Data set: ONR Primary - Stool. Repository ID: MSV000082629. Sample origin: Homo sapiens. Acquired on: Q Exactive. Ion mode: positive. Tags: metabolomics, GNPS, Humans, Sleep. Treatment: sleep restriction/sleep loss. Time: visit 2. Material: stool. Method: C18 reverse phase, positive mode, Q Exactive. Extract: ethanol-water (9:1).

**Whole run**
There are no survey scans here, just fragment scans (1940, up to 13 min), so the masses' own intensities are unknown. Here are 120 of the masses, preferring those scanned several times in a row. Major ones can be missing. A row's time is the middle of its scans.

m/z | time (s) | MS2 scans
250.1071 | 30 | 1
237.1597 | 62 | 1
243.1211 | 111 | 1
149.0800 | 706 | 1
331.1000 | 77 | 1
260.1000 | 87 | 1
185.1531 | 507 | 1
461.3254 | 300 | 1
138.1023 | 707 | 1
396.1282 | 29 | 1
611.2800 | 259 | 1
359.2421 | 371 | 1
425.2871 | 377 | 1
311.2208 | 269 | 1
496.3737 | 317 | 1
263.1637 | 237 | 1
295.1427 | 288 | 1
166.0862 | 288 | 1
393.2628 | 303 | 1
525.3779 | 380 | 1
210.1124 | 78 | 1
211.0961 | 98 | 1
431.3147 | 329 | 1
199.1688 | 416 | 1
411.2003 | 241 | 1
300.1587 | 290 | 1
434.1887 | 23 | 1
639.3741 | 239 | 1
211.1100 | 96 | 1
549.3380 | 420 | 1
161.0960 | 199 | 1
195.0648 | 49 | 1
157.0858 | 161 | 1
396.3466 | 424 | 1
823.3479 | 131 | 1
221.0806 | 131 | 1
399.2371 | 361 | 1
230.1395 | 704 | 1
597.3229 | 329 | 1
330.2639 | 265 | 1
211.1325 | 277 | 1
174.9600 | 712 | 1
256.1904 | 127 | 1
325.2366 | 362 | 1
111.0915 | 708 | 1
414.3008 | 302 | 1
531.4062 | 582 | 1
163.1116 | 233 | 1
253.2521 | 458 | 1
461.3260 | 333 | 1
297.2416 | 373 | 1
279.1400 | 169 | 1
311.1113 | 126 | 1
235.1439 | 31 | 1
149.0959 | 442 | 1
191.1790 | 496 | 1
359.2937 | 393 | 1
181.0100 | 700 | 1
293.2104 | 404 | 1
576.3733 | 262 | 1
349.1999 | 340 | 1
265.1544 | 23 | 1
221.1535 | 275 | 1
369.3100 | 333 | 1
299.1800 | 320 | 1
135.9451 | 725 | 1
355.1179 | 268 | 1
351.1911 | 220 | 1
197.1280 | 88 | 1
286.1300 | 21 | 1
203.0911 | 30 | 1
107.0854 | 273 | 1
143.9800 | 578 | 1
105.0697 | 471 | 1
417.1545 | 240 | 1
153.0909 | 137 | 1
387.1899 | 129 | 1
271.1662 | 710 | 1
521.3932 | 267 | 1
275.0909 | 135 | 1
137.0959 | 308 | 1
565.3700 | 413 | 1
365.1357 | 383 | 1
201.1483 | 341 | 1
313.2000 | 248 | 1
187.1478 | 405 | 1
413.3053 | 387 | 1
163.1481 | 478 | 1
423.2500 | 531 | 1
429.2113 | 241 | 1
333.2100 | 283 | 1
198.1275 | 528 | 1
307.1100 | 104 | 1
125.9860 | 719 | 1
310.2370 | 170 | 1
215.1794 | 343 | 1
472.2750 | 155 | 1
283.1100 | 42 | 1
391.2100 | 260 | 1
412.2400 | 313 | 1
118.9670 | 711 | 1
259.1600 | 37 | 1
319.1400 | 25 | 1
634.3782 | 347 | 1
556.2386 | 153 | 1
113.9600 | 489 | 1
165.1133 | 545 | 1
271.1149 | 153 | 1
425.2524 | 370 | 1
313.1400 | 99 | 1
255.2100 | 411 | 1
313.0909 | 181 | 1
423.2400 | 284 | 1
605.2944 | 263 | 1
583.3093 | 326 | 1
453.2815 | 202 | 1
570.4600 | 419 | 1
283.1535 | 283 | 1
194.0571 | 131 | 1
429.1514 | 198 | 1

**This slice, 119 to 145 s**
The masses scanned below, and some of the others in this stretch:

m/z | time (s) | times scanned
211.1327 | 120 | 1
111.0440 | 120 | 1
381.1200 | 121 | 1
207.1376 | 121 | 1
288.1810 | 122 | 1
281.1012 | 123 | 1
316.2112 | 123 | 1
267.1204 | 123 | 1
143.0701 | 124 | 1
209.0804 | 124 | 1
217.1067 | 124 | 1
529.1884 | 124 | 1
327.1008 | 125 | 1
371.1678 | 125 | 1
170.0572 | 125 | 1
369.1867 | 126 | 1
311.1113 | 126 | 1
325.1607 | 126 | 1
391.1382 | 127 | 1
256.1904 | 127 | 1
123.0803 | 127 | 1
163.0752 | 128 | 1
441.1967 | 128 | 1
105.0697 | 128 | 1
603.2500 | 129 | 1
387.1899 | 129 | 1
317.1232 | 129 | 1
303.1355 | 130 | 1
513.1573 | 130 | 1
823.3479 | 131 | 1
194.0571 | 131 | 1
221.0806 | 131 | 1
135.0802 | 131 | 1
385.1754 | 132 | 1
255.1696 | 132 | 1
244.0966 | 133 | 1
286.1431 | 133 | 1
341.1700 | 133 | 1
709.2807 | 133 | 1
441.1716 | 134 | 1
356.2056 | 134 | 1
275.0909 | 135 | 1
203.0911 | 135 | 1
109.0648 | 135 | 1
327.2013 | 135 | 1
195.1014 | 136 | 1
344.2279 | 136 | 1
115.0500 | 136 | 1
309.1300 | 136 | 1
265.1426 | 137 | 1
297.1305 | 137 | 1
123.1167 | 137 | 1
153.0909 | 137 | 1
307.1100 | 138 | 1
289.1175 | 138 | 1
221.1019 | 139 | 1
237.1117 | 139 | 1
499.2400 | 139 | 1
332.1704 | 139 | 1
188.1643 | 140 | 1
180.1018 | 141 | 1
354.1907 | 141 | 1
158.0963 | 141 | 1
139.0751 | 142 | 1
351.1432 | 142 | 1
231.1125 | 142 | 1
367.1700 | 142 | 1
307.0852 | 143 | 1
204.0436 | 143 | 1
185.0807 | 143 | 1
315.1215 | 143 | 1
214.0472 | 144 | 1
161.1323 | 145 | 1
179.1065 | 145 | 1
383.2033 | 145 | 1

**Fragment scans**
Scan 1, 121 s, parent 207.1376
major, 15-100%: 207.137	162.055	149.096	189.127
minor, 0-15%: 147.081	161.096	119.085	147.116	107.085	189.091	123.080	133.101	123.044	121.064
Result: The ion is C13H19O2+.
Peaks: 107.085 C8H11+; 119.085 C9H11+; 121.064 C8H9O+; 123.044 C7H7O2+; 123.080 C8H11O+; 133.101 C10H13+; 147.081 C10H11O+; 147.116 C11H15+; 149.096 C10H13O+; 161.096 C11H13O+; 189.127 C13H17O+; 207.137 C13H19O2+ precursor

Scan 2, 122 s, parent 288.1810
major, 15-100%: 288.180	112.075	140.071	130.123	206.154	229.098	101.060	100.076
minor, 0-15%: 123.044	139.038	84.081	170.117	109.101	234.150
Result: Losses from the precursor: 3 H2O to 234.150. Fragments with one fitting formula: 140.071 C7H10NO2+, 130.123 C7H16NO+, 112.075 C6H10NO+, 109.101 C8H13+, 101.060 C5H9O2+, 100.076 C5H10NO+, 84.081 C5H10N+. Often a marker: 84.081 (lysine or pipecolate immonium); isomers are possible. Formula candidates: C14H26NO5+ 0.27. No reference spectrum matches.

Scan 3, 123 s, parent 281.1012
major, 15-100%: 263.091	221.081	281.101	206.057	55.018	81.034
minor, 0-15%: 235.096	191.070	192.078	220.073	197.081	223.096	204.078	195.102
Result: The ion is C14H17O6+. This scan alone may not settle the call.
Peaks: 55.018 C3H3O+; 81.034 C5H5O+; 191.070 C11H11O3+; 192.078 C11H12O3+•; 195.102 C11H15O3+; 197.081 C10H13O4+; 206.057 C11H10O4+•; 220.073 C12H12O4+•; 221.081 C12H13O4+; 223.096 C12H15O4+; 235.096 C13H15O4+; 263.091 C14H15O5+; 281.101 C14H17O6+ precursor

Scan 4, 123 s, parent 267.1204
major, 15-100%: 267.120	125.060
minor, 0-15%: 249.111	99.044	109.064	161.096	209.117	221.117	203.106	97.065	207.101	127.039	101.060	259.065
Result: Tentative composition C12H20NaO5+. This spectrum alone may not be enough to confirm it.
Peaks: 97.065 C6H9O+; 99.044 C5H7O2+; 101.060 C5H9O2+; 109.064 C7H9O+; 125.060 C7H9O2+; 127.039 C6H7O3+; 161.096 C11H13O+; 207.101 C12H15O3+; 209.117 C12H17O3+; 267.120 C12H20NaO5+ precursor

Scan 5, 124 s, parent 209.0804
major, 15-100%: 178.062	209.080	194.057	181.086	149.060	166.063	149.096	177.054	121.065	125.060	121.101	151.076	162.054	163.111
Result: Tentative composition C11H13O4+.
Peaks: 121.065 C8H9O+; 125.060 C7H9O2+; 149.060 C9H9O2+; 151.076 C9H11O2+; 166.063 C9H10O3+•; 177.054 C10H9O3+; 178.062 C10H10O3+•; 181.086 C10H13O3+; 194.057 C10H10O4+•; 209.080 C11H13O4+ precursor

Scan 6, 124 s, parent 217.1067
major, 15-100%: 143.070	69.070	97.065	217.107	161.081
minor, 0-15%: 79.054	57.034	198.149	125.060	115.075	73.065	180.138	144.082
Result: Tentative composition C10H17O5+.
Peaks: 57.034 C3H5O+; 69.070 C5H9+; 73.065 C4H9O+; 79.054 C6H7+; 97.065 C6H9O+; 115.075 C6H11O2+; 125.060 C7H9O2+; 143.070 C7H11O3+; 161.081 C7H13O4+; 217.107 C10H17O5+ precursor

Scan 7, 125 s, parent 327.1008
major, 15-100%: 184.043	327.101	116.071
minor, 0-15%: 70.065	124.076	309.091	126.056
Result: Tentative composition C14H19N2O5S+.
Peaks: 70.065 C4H8N+; 116.071 C5H10NO2+; 124.076 C7H10NO+; 126.056 C6H8NO2+; 184.043 C8H10NO2S+; 309.091 C14H17N2O4S+; 327.101 C14H19N2O5S+ precursor

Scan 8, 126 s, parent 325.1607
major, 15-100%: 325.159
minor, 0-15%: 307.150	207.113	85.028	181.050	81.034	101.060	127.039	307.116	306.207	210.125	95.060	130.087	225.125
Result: Losses from the precursor: H2O to 307.150. Fragments with one fitting formula: 130.087 C6H12NO2+, 127.039 C6H7O3+, 101.060 C5H9O2+, 95.060 C5H7N2+, 85.028 C4H5O2+, 81.034 C5H5O+. Formula candidates: C12H25N2O8+ 0.39. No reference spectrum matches.

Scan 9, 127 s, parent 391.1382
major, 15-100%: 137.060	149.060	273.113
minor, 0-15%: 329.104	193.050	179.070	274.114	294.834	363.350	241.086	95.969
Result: Tentative composition C20H23O8+.
Peaks: 137.060 C8H9O2+; 149.060 C9H9O2+; 179.070 C10H11O3+; 193.050 C10H9O4+; 241.086 C15H13O3+; 273.113 C16H17O4+

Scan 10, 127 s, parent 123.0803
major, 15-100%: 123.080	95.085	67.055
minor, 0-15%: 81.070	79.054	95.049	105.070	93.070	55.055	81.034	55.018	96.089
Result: The ion is C8H11O+. May be an in-source fragment.
Peaks: 55.018 C3H3O+; 55.055 C4H7+; 67.055 C5H7+; 79.054 C6H7+; 81.034 C5H5O+; 81.070 C6H9+; 93.070 C7H9+; 95.049 C6H7O+; 95.085 C7H11+; 105.070 C8H9+; 123.080 C8H11O+ precursor

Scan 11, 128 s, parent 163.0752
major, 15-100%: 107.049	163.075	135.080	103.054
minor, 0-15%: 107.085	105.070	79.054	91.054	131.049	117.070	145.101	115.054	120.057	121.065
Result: The ion is C10H11O2+.
Peaks: 79.054 C6H7+; 91.054 C7H7+; 103.054 C8H7+; 105.070 C8H9+; 107.049 C7H7O+; 107.085 C8H11+; 115.054 C9H7+; 117.070 C9H9+; 121.065 C8H9O+; 131.049 C9H7O+; 135.080 C9H11O+; 163.075 C10H11O2+ precursor
Candidates for C10H12O3 [M+H-H2O]+, with the chance of each: Coniferyl alcohol, COc1cc(C=CCO)ccc1O, p=0.06; Methyl 3-(4-hydroxyphenyl)propionate, COC(=O)CCc1ccc(O)cc1, p=0.04; something else, p=0.90

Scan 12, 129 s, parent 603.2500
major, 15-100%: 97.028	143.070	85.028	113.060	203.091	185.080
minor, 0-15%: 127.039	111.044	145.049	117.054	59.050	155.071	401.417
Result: C24H43O17+; most likely C24H42O17 as [M+H]+. No structure assigned.
Peaks: 59.050 C3H7O+; 85.028 C4H5O2+; 97.028 C5H5O2+; 111.044 C6H7O2+; 113.060 C6H9O2+; 117.054 C5H9O3+; 127.039 C6H7O3+; 143.070 C7H11O3+; 145.049 C6H9O4+; 155.071 C8H11O3+; 185.080 C9H13O4+; 203.091 C9H15O5+

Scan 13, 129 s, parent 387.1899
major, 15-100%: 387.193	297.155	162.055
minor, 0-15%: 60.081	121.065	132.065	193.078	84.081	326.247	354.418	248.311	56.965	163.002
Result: C21H27N2O5+; most likely C21H27N2O5 as [M]+. No structure assigned. This scan alone may not settle the call.
Peaks: 60.081 C3H10N+; 84.081 C5H10N+; 121.065 C8H9O+; 132.065 C5H10NO3+; 162.055 C9H8NO2+; 387.193 C21H27N2O5+ precursor
Candidates for C21H27N2O5 [M]+, with the chance of each: C[N+](C)(C)C(Cc1ccc(O)cc1)C(=O)NC(Cc1ccc(O)cc1)C(=O)O (in silico), p=0.16; something else, p=0.84

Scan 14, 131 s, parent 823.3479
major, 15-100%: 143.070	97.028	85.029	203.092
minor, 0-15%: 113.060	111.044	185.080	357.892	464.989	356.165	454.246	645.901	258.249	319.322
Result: Fragments with one fitting formula: 143.070 C7H11O3+, 113.060 C6H9O2+, 111.044 C6H7O2+, 97.028 C5H5O2+, 85.029 C4H5O2+. No formula scored well. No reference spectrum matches.

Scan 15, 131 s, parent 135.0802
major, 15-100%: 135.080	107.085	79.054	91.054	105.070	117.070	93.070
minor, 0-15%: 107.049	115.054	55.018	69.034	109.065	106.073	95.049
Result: The ion is C9H11O+.
Peaks: 55.018 C3H3O+; 69.034 C4H5O+; 79.054 C6H7+; 91.054 C7H7+; 93.070 C7H9+; 95.049 C6H7O+; 105.070 C8H9+; 107.049 C7H7O+; 107.085 C8H11+; 109.065 C7H9O+; 117.070 C9H9+; 135.080 C9H11O+ precursor

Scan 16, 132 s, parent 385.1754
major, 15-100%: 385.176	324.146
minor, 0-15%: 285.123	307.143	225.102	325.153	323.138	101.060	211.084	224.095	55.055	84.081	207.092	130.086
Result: Formula candidates: C21H25N2O5+ 0.85. Top candidate: [M+H]+ of C21H24N2O5. Under C21H25N2O5+: peaks explained: 323.138 C19H19N2O3+, 307.143 C19H19N2O2+, 285.123 C16H17N2O3+, 225.102 C14H13N2O+, 207.092 C14H11N2+, 130.086 C6H12NO2+, 101.060 C5H9O2+, 84.081 C5H10N+, 55.055 C4H7+. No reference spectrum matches.

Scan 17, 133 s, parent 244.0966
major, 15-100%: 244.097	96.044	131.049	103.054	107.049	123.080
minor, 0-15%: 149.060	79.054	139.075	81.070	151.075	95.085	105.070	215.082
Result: Tentatively 2-(3-hydroxypyridin-1-ium-1-yl)-3-phenylpropanoate, O=C(O)C(Cc1ccccc1)[n+]1cccc(O)c1 (C14H14NO3, [M]+).
Peaks: 79.054 C6H7+; 81.070 C6H9+; 96.044 C5H6NO+; 103.054 C8H7+; 105.070 C8H9+; 107.049 C7H7O+; 123.080 C8H11O+; 131.049 C9H7O+; 139.075 C8H11O2+; 149.060 C9H9O2+; 151.075 C9H11O2+; 244.097 C14H14NO3+ precursor
Candidates for C14H14NO3 [M]+, with the chance of each: 2-(3-hydroxypyridin-1-ium-1-yl)-3-phenylpropanoate, O=C(O)C(Cc1ccccc1)[n+]1cccc(O)c1, p=0.63; something else, p=0.37

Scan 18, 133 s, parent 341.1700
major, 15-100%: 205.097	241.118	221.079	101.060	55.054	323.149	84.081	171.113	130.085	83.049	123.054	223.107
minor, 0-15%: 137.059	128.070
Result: Fragments with one fitting formula: 171.113 C8H15N2O2+, 101.060 C5H9O2+, 84.081 C5H10N+, 83.049 C5H7O+, 55.054 C4H7+. Often a marker: 84.081 (lysine or pipecolate immonium); isomers are possible. No formula scored well. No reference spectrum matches.

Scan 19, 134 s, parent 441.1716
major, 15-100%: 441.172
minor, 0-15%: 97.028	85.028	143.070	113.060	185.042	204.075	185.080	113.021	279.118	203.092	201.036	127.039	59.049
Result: Losses from the precursor: C6H10O5 to 279.118. Fragments with one fitting formula: 143.070 C7H11O3+, 127.039 C6H7O3+, 113.060 C6H9O2+, 97.028 C5H5O2+, 85.028 C4H5O2+, 59.049 C3H7O+. No formula scored well. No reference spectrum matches.

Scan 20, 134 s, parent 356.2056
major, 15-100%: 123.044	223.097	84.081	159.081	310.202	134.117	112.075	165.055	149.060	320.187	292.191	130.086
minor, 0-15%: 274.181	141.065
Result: Losses from the precursor: CH2O2 + H2O to 292.191. Formula candidates: C18H30NO6+ 0.78. Top candidate: [M+H]+ of C18H29NO6. Under C18H30NO6+: peaks explained: 320.187 C18H26NO4+, 292.191 C17H26NO3+, 223.097 C12H15O4+, 165.055 C9H9O3+, 159.081 C11H11O+, 149.060 C9H9O2+, 134.117 C6H16NO2+, 130.086 C6H12NO2+, 123.044 C7H7O2+, 112.075 C6H10NO+, 84.081 C5H10N+. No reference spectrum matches.

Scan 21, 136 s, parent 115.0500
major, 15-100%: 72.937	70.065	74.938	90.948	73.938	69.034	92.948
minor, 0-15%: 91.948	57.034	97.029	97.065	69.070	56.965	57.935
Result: Fragments with one fitting formula: 69.034 C4H5O+, 57.034 C3H5O+. No formula scored well. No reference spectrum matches.

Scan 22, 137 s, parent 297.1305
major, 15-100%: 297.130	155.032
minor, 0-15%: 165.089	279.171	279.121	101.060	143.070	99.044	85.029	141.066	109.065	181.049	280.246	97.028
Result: Tentative composition C13H22NaO6+.
Peaks: 85.029 C4H5O2+; 97.028 C5H5O2+; 99.044 C5H7O2+; 101.060 C5H9O2+; 109.065 C7H9O+; 143.070 C7H11O3+; 155.032 C5H8NaO4+; 165.089 C8H14NaO2+; 279.121 C13H20NaO5+; 297.130 C13H22NaO6+ precursor

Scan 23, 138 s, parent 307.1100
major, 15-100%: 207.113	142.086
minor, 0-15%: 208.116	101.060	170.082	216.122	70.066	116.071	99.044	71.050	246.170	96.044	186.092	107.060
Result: Fragments with one fitting formula: 170.082 C8H12NO3+, 142.086 C7H12NO2+, 116.071 C5H10NO2+, 107.060 C6H7N2+, 101.060 C5H9O2+, 99.044 C5H7O2+, 96.044 C5H6NO+, 71.050 C4H7O+, 70.066 C4H8N+. Formula candidates: C15H19N2O3S+ 0.32. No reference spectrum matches.

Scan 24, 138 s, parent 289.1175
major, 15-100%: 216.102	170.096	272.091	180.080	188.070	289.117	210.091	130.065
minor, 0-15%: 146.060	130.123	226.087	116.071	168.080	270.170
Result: Tentatively O=C(O)CCC1NC(C(=O)O)Cc2c1[nH]c1ccccc21 (C15H16N2O4, [M+H]+). Likely class: Harmala alkaloids.
Peaks: 116.071 C5H10NO2+; 130.065 C9H8N+; 146.060 C9H8NO+; 168.080 C12H10N+; 170.096 C12H12N+; 180.080 C13H10N+; 188.070 C11H10NO2+; 210.091 C14H12NO+; 216.102 C13H14NO2+; 226.087 C14H12NO2+; 272.091 C15H14NO4+; 289.117 C15H17N2O4+ precursor
Candidates for C15H16N2O4 [M+H]+, with the chance of each: O=C(O)CCC1NC(C(=O)O)Cc2c1[nH]c1ccccc21, p=0.57; O=C(O)CCC1(C(=O)O)NCCc2c1[nH]c1ccccc21, p=0.04; something else, p=0.39

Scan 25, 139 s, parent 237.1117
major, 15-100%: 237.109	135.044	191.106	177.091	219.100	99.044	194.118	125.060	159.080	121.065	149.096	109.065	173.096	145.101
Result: Losses from the precursor: CH2O2 to 191.106, C2H4O2 to 177.091, CH2O2 + H2O to 173.096. Fragments with one fitting formula: 149.096 C10H13O+, 145.101 C11H13+, 125.060 C7H9O2+, 121.065 C8H9O+, 109.065 C7H9O+, 99.044 C5H7O2+. No formula scored well. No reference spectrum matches.

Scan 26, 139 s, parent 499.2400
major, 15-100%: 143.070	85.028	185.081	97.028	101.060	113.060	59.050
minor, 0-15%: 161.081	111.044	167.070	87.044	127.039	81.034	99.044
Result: C21H39O13+; most likely C21H38O13 as [M+H]+. No structure assigned.
Peaks: 59.050 C3H7O+; 81.034 C5H5O+; 85.028 C4H5O2+; 87.044 C4H7O2+; 97.028 C5H5O2+; 99.044 C5H7O2+; 101.060 C5H9O2+; 111.044 C6H7O2+; 113.060 C6H9O2+; 127.039 C6H7O3+; 143.070 C7H11O3+; 161.081 C7H13O4+; 167.070 C9H11O3+; 185.081 C9H13O4+

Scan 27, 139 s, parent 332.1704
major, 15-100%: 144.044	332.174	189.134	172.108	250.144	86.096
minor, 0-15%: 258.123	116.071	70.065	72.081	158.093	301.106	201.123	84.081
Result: Fragments with one fitting formula: 172.108 C7H14N3O2+, 158.093 C6H12N3O2+, 116.071 C5H10NO2+, 86.096 C5H12N+, 84.081 C5H10N+, 72.081 C4H10N+, 70.065 C4H8N+. Often a marker: 86.096 (leucine or isoleucine immonium); isomers are possible. No formula scored well. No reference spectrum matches.

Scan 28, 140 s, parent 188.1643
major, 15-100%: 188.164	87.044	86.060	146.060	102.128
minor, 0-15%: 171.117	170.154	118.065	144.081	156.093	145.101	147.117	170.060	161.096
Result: Tentatively 4-(hexylamino)butanoic acid, CCCCCCNCCCC(=O)O (C10H21NO2, [M+H]+).
Peaks: 86.060 C4H8NO+; 87.044 C4H7O2+; 102.128 C6H16N+; 170.154 C10H20NO+; 188.164 C10H22NO2+ precursor
Candidates for C10H21NO2 [M+H]+, with the chance of each: 4-(hexylamino)butanoic acid, CCCCCCNCCCC(=O)O, p=0.56; something else, p=0.44

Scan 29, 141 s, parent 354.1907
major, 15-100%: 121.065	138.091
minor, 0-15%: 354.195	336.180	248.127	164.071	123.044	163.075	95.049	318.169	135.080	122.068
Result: C18H28NO6+; most likely C18H27NO6 as [M+H]+. No structure assigned. Likely class: Phenols.
Peaks: 95.049 C6H7O+; 121.065 C8H9O+; 123.044 C7H7O2+; 135.080 C9H11O+; 138.091 C8H12NO+; 163.075 C10H11O2+; 164.071 C9H10NO2+; 248.127 C14H18NO3+; 336.180 C18H26NO5+

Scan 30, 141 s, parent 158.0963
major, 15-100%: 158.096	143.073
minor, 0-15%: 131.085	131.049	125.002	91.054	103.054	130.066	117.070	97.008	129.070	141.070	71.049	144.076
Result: The ion is C11H12N+. May be an in-source fragment.
Peaks: 91.054 C7H7+; 103.054 C8H7+; 117.070 C9H9+; 129.070 C10H9+; 130.066 C9H8N+; 131.085 C10H11+; 141.070 C11H9+; 143.073 C10H9N+•; 158.096 C11H12N+ precursor

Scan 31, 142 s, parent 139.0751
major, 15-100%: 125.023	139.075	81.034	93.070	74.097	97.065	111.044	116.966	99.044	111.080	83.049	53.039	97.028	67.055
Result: The ion is C8H11O2+.
Peaks: 53.039 C4H5+; 67.055 C5H7+; 81.034 C5H5O+; 83.049 C5H7O+; 93.070 C7H9+; 97.028 C5H5O2+; 97.065 C6H9O+; 99.044 C5H7O2+; 111.044 C6H7O2+; 111.080 C7H11O+; 139.075 C8H11O2+ precursor

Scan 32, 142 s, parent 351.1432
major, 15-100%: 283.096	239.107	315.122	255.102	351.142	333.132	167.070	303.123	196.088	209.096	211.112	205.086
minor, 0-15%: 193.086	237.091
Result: Level 4: C18H22O7 | [M+H]+.
Peaks: 167.070 C9H11O3+; 193.086 C11H13O3+; 196.088 C14H12O+•; 205.086 C12H13O3+; 209.096 C15H13O+; 211.112 C15H15O+; 237.091 C16H13O2+; 239.107 C16H15O2+; 255.102 C16H15O3+; 283.096 C17H15O4+; 303.123 C17H19O5+; 315.122 C18H19O5+; 333.132 C18H21O6+; 351.142 C18H23O7+ precursor

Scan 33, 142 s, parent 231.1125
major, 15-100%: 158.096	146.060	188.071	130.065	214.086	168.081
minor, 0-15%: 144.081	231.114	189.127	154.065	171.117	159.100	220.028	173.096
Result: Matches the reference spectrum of Tetrahydroharman-3-carboxylic acid. Formula C13H14N2O2, ion [M+H]+, structure CC1NC(C(=O)O)Cc2c1[nH]c1ccccc21.
Peaks: 130.065 C9H8N+ indolylmethyl (quinolinium); 144.081 C10H10N+; 146.060 C9H8NO+; 154.065 C11H8N+; 158.096 C11H12N+; 168.081 C12H10N+; 188.071 C11H10NO2+; 214.086 C13H12NO2+; 231.114 C13H15N2O2+ precursor

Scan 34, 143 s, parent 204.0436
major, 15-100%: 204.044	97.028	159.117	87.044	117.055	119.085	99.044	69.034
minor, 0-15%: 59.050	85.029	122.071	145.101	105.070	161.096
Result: C6H10N3O3S+; most likely C6H9N3O3S as [M+H]+. No structure assigned. This scan alone may not settle the call.
Peaks: 59.050 C3H7O+; 69.034 C4H5O+; 85.029 C4H5O2+; 87.044 C4H7O2+; 97.028 C5H5O2+; 99.044 C5H7O2+; 117.055 C5H9O3+; 122.071 C6H8N3+; 204.044 C6H10N3O3S+ precursor

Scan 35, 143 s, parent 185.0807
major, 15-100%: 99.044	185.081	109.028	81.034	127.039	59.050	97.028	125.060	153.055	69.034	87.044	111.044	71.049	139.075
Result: The ion is C9H13O4+.
Peaks: 59.050 C3H7O+; 69.034 C4H5O+; 71.049 C4H7O+; 81.034 C5H5O+; 87.044 C4H7O2+; 97.028 C5H5O2+; 99.044 C5H7O2+; 109.028 C6H5O2+; 111.044 C6H7O2+; 125.060 C7H9O2+; 127.039 C6H7O3+; 139.075 C8H11O2+; 153.055 C8H9O3+; 185.081 C9H13O4+ precursor

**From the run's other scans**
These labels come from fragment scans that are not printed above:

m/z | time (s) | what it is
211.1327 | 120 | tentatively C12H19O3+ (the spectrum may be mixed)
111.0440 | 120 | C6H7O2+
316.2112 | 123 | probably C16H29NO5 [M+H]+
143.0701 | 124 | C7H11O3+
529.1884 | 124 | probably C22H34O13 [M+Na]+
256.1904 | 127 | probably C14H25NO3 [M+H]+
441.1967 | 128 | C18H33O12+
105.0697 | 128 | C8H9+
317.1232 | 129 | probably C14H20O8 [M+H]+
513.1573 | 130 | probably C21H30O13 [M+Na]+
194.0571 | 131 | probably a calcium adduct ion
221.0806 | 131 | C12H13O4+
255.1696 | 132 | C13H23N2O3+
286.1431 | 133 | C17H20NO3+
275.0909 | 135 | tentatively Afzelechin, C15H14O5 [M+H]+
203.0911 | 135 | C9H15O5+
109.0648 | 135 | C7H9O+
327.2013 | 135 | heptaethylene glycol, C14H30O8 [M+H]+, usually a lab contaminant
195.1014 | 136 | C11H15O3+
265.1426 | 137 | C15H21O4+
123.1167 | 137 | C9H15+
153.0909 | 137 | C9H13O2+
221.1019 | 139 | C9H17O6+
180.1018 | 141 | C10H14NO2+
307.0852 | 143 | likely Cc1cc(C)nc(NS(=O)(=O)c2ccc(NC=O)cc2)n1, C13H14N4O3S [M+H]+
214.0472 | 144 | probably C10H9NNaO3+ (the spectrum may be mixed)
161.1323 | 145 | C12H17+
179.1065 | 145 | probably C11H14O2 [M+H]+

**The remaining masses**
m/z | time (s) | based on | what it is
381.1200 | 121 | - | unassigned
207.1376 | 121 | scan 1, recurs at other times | C13H19O2+ (perhaps background, or a peak's tail)
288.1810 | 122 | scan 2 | unassigned
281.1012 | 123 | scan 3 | probably C14H17O6+
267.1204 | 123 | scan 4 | tentatively C12H20NaO5+
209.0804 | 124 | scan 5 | tentatively C11H13O4+
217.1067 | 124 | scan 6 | tentatively C10H17O5+
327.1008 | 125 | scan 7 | tentatively C14H19N2O5S+
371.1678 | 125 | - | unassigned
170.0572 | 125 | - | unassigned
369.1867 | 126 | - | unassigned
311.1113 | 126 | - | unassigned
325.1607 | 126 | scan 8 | unassigned
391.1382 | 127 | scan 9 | tentatively C20H23O8+
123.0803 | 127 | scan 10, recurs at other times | C8H11O+ (perhaps background, or a peak's tail)
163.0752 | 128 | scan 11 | C10H11O2+
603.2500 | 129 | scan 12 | probably C24H42O17 [M+H]+
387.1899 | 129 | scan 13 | probably C21H27N2O5 [M]+
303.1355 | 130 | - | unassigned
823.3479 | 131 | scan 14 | unassigned
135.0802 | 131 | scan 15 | C9H11O+
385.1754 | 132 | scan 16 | unassigned
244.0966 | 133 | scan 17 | tentatively 2-(3-hydroxypyridin-1-ium-1-yl)-3-phenylpropanoate, C14H14NO3 [M]+
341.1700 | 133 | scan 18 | unassigned
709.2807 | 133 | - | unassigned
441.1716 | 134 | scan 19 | unassigned
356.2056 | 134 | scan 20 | unassigned
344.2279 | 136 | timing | probably [M+NH4]+ of the molecule that gives 327.2013 (heptaethylene glycol), usually a lab contaminant
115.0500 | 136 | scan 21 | unassigned
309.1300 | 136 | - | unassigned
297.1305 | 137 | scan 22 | tentatively C13H22NaO6+
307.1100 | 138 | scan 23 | unassigned
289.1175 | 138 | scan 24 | tentatively O=C(O)CCC1NC(C(=O)O)Cc2c1[nH]c1ccccc21, C15H16N2O4 [M+H]+
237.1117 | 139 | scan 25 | unassigned
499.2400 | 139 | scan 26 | probably C21H38O13 [M+H]+
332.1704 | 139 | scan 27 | unassigned
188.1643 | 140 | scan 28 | tentatively 4-(hexylamino)butanoic acid, C10H21NO2 [M+H]+
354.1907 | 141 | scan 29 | probably C18H27NO6 [M+H]+
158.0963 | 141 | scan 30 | C11H12N+
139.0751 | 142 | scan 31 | C8H11O2+
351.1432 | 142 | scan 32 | probably C18H22O7 [M+H]+
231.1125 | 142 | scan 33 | putatively Tetrahydroharman-3-carboxylic acid, C13H14N2O2 [M+H]+
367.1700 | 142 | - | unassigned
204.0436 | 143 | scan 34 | probably C6H9N3O3S [M+H]+
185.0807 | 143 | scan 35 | C9H13O4+
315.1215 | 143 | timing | probably [M+H-2H2O]+ of the molecule that gives 351.1432 (C18H22O7)
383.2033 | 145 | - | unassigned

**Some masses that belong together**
- At 135 s, 2 masses probably come from one molecule, heptaethylene glycol (C14H30O8), usually a lab contaminant: 327.2013 [M+H]+ and 344.2279 [M+NH4]+.
- At 142 s, 2 masses probably come from one molecule, C18H22O7: 351.1432 [M+H]+ and 315.1215 [M+H-2H2O]+.